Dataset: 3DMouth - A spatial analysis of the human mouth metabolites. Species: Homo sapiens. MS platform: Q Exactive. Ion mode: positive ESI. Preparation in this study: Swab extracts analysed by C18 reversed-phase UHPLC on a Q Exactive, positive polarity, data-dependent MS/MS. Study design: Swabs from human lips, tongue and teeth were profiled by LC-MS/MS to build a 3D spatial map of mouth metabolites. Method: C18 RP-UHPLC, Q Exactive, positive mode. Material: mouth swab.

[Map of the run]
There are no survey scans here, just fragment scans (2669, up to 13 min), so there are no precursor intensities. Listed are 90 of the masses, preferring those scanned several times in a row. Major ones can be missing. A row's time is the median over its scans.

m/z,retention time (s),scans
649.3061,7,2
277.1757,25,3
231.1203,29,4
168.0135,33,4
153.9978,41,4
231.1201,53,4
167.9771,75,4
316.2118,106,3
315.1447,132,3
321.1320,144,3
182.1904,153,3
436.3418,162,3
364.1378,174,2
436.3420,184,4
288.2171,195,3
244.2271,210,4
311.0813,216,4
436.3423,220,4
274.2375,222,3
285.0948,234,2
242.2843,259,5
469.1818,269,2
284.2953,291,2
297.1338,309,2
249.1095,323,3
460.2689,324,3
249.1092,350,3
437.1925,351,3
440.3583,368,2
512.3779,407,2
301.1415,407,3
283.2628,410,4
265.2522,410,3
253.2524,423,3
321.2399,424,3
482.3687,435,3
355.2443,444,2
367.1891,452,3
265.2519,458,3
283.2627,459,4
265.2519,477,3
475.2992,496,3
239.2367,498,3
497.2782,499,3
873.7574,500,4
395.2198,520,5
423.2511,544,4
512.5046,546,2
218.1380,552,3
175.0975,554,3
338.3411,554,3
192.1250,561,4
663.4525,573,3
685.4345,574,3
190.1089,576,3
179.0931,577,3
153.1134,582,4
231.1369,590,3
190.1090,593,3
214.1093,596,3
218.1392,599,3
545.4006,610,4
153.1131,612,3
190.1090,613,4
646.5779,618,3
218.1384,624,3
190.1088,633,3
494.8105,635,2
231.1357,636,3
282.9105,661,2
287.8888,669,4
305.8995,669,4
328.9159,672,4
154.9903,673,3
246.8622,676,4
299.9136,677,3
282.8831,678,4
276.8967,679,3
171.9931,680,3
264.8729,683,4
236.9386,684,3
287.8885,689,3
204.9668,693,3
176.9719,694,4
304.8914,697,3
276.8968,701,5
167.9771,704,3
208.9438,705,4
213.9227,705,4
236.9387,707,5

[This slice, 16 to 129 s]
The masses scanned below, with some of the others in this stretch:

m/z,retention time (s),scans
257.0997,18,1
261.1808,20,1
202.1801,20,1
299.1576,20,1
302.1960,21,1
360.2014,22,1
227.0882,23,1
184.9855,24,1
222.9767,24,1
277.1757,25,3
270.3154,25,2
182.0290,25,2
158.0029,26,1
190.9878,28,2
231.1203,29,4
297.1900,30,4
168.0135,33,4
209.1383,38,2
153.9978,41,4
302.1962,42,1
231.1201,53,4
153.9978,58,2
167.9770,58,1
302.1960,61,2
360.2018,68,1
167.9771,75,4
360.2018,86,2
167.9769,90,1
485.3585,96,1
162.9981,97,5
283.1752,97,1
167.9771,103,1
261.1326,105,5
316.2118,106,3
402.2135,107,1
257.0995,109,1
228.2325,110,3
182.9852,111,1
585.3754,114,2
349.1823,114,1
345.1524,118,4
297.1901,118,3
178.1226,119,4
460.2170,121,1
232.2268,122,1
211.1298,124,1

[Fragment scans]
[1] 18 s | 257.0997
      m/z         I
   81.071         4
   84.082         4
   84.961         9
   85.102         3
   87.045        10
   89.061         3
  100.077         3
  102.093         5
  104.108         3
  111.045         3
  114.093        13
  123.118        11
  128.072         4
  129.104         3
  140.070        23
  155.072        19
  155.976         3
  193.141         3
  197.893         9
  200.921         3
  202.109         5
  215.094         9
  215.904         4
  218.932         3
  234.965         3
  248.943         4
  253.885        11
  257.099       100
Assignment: Fragments with one fitting formula: 104.108 C5H14NO+, 89.061 C4H9O2+, 87.045 C4H7O2+, 85.102 C6H13+, 84.082 C5H10N+, 81.071 C6H9+.

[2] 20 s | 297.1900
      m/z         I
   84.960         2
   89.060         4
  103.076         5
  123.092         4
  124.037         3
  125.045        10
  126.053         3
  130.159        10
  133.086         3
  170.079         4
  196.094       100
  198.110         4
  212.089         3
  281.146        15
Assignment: C13H29O7+; most likely C13H28O7 as [M+H]+. No structure assigned. A better scan would help confirm this. (p = 0.86).
Ranked candidates for C13H28O7 [M+H]+: hexaethylene glycol monomethyl ether, COCCOCCOCCOCCOCCOCCO: 38%; none of these: 62%
Peak formulas, by exact mass: 89.060 = C4H9O2+; 103.076 = C5H11O2+; 125.045 = C3H9O5+

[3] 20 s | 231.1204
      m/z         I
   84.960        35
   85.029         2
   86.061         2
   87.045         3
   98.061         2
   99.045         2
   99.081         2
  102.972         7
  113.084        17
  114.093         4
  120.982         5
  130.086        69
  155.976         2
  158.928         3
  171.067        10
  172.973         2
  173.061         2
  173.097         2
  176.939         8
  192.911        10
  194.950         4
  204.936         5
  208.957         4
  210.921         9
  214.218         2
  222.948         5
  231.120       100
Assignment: Best ion formula, uncertain: C9H20NaO5+. A better scan would help confirm this. Some main peaks are unassigned, so the spectrum may be mixed.

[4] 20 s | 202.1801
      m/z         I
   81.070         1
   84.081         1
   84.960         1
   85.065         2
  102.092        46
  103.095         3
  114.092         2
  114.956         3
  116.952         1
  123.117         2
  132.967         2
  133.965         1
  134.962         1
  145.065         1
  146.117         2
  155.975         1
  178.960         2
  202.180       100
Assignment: [M+H]+ of C11H23NO2; best candidate, uncertain: 4-Hydroxy-1-(2-hydroxyethyl)-2,2,6,6-tetramethylpiperidine, CC1(C)CC(O)CC(C)(C)N1CCO. (p = 0.68). Likely class: Piperidines.
Ranked candidates for C11H23NO2 [M+H]+: 4-Hydroxy-1-(2-hydroxyethyl)-2,2,6,6-tetramethylpiperidine, CC1(C)CC(O)CC(C)(C)N1CCO: 68%; 1-(2-hydroxyethyl)-2,2,5,6-tetramethylpiperidin-4-ol, CC1C(O)CC(C)(C)N(CCO)C1C: 3%; none of these: 29%
Peak formulas, by exact mass: 85.065 = C5H9O+; 102.092 = C5H12NO+; 114.092 = C6H12NO+ (C5H12O lost); 123.117 = C9H15+; 202.180 = C11H24NO2+ precursor

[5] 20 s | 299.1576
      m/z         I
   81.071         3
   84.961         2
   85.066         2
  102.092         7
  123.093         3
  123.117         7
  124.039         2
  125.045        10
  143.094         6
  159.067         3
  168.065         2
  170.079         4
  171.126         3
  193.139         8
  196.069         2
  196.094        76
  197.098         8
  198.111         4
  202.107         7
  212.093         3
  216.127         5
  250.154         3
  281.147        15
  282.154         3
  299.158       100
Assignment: C12H24N2NaO5+; most likely C12H24N2O5 as [M+Na]+. No structure assigned. (p = 0.85). Likely class: Oxazinanes. This ion alone may not settle the call.
Peak formulas, by exact mass: 102.092 = C5H12NO+; 123.117 = C9H15+; 125.045 = C3H9O5+; 170.079 = C6H13NNaO3+; 196.094 = C8H15NNaO3+; 198.111 = C8H17NNaO3+; 281.147 = C12H22N2NaO4+ (H2O lost); 299.158 = C12H24N2NaO5+ precursor

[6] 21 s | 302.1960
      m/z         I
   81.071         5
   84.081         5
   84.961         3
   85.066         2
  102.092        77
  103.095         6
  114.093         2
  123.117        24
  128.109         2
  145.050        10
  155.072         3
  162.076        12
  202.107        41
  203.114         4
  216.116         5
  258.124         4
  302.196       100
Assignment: [M+H]+ of C15H27NO5; a weak lead is CC1(C)CC(OC(=O)CCC(=O)O)CC(C)(C)N1CCO or something close to it. (p = 0.50).
Peak formulas, by exact mass: 81.071 = C6H9+; 84.081 = C5H10N+; 102.092 = C5H12NO+; 123.117 = C9H15+; 145.050 = C6H9O4+; 162.076 = C6H12NO4+; 202.107 = C9H16NO4+; 302.196 = C15H28NO5+ precursor

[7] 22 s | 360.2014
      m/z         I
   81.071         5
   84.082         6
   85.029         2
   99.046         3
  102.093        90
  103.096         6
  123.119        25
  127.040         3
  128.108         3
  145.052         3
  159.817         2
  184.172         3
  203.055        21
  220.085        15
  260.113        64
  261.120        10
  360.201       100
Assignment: Best ion formula, uncertain: C17H30NO7+. A better scan would help confirm this. (p = 0.82).
Peak formulas, by exact mass: 81.071 = C6H9+; 84.082 = C5H10N+; 102.093 = C5H12NO+; 123.119 = C9H15+; 203.055 = C8H11O6+; 260.113 = C11H18NO6+; 360.201 = C17H30NO7+ precursor

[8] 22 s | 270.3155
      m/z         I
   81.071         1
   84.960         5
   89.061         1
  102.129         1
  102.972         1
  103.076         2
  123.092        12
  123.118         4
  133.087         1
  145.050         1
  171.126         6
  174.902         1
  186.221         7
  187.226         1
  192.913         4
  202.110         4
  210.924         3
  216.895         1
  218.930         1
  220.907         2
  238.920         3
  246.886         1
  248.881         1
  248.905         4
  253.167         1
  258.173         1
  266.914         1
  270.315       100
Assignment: Composition C18H40N+; not identified further. A better scan would help confirm this.

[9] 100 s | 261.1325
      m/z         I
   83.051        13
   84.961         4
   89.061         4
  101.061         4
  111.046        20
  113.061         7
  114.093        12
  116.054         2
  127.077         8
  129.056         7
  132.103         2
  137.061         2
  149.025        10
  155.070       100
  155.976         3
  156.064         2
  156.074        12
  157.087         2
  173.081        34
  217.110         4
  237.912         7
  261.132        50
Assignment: Reads as magnesium adduct ion (MgC12H19N3O2+). (p = 0.65)

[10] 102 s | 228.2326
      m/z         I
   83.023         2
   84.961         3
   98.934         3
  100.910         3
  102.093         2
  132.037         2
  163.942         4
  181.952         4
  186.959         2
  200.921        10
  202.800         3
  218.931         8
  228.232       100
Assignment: Likely inorganic or metal-containing ion. (p = 0.80)

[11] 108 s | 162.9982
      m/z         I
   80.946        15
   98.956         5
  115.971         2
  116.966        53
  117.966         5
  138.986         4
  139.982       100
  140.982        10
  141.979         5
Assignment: Likely inorganic or metal-containing ion. (p = 0.80)

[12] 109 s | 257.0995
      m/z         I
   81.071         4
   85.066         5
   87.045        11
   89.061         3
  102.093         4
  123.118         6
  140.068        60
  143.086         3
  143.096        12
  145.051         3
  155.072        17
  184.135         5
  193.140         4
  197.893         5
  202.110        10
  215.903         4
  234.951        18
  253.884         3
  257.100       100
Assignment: Composition C10H18NaO6+; not identified further. This ion alone may not settle the call. Some main peaks are unassigned, so the spectrum may be mixed.

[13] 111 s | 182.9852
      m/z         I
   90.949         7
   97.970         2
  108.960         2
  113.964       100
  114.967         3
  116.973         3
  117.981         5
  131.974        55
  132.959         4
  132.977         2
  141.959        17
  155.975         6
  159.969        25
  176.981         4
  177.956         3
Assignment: Likely inorganic or metal-containing ion. (p = 0.80)

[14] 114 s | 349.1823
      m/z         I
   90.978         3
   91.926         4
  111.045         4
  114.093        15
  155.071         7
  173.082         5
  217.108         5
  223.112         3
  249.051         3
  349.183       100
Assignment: Best ion formula, uncertain: C14H30NaO8+. This ion alone may not settle the call.

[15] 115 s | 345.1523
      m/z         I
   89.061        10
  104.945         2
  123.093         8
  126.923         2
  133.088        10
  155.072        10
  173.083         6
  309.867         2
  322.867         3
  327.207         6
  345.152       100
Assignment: Best ion formula, uncertain: C14H26NaO8+. This ion alone may not settle the call. (p = 0.86).
Peak formulas, by exact mass: 89.061 = C4H9O2+; 133.088 = C6H13O3+; 345.152 = C14H26NaO8+ precursor

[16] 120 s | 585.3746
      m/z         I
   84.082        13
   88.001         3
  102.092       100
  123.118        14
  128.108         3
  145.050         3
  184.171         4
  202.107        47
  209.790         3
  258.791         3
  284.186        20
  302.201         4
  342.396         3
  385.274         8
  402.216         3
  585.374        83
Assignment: Best ion formula, uncertain: C30H53N2O9+. (p = 0.69).
Ranked candidates for C30H52N2O9 [M+H]+: CC1(C)CC(OC(=O)CCC(=O)OC2CC(C)(C)N(CCOC(=O)CCC(=O)O)C(C)(C)C2)CC(C)(C)N1CCO (in silico): 10%; none of these: 90%
Peak formulas, by exact mass: 84.082 = C5H10N+; 102.092 = C5H12NO+; 123.118 = C9H15+; 184.171 = C11H22NO+; 202.107 = C9H16NO4+; 284.186 = C15H26NO4+; 385.274 = C20H37N2O5+; 585.374 = C30H53N2O9+ precursor

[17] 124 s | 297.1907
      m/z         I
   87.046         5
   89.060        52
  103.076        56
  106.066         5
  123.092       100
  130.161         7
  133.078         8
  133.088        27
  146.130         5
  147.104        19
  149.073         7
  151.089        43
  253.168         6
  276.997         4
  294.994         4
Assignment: Best ion formula, uncertain: C13H29O7+. (p = 0.81).
Peak formulas, by exact mass: 87.046 = C4H7O2+; 89.060 = C4H9O2+; 103.076 = C5H11O2+; 133.088 = C6H13O3+; 147.104 = C7H15O3+; 253.168 = C11H25O6+ (C2H4O lost)

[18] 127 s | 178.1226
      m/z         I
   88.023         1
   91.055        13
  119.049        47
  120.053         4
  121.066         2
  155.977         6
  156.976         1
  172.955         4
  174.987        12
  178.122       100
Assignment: Composition C11H16NO+; not identified further. (p = 1.00).
Peak formulas, by exact mass: 91.055 = C7H7+ (C4H9NO lost); 119.049 = C8H7O+ (C3H9N lost); 178.122 = C11H16NO+ precursor

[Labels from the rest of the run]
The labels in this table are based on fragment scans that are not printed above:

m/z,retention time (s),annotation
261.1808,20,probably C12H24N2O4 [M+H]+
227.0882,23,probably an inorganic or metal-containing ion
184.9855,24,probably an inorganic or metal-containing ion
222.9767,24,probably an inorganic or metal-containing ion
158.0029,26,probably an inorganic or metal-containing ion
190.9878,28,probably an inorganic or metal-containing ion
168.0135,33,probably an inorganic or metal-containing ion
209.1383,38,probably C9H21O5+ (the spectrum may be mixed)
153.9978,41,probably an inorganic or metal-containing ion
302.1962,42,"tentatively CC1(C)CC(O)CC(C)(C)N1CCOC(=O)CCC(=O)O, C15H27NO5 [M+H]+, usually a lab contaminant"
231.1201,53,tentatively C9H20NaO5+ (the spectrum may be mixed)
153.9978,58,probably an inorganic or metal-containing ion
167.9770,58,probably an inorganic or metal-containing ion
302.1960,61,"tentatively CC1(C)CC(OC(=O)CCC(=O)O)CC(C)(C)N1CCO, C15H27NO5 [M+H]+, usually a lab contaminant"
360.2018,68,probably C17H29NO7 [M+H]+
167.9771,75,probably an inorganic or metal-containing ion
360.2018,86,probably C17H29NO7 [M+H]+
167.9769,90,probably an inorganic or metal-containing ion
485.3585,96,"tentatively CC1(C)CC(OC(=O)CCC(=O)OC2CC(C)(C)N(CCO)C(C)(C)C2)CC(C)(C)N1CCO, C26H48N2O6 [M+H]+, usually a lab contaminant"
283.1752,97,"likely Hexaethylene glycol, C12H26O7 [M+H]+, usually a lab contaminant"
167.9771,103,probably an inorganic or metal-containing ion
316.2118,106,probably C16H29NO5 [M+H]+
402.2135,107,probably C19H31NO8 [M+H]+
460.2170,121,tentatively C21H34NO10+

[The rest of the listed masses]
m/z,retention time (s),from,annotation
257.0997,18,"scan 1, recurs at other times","unknown (perhaps background, or a peak's tail)"
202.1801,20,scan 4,"tentatively 4-Hydroxy-1-(2-hydroxyethyl)-2,2,6,6-tetramethylpiperidine, C11H23NO2 [M+H]+, usually a lab contaminant"
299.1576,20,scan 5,probably C12H24N2O5 [M+Na]+
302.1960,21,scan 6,"tentatively CC1(C)CC(OC(=O)CCC(=O)O)CC(C)(C)N1CCO or an isomer, C15H27NO5 [M+H]+, usually a lab contaminant"
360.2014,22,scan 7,tentatively C17H30NO7+
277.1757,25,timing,probably [M+H]+ of the molecule that gives 299.1576 (C12H24N2O5)
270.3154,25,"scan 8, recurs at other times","probably C18H40N+ (perhaps background, or a peak's tail)"
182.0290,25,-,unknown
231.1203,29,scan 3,tentatively C9H20NaO5+ (the spectrum may be mixed)
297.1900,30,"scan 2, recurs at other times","probably C13H28O7 [M+H]+ (perhaps background, or a peak's tail)"
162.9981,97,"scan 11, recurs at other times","probably an inorganic or metal-containing ion (perhaps background, or a peak's tail)"
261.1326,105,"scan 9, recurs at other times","probably a magnesium adduct ion (perhaps background, or a peak's tail)"
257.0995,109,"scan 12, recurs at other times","probably C10H18NaO6+ (the spectrum may be mixed) (perhaps background, or a peak's tail)"
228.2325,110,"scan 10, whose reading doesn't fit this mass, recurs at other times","unknown (perhaps background, or a peak's tail)"
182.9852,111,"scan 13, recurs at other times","probably an inorganic or metal-containing ion (perhaps background, or a peak's tail)"
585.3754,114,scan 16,tentatively C30H53N2O9+
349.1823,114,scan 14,tentatively C14H30NaO8+
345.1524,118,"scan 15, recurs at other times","tentatively C14H26NaO8+ (perhaps background, or a peak's tail)"
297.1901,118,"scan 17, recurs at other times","tentatively C13H29O7+ (perhaps background, or a peak's tail)"
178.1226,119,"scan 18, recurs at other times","C11H16NO+ (perhaps background, or a peak's tail)"
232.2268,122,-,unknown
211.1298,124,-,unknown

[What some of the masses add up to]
- At 20 s, 2 masses probably come from one molecule, C12H24N2O5: 299.1576 [M+Na]+ and 277.1757 [M+H]+.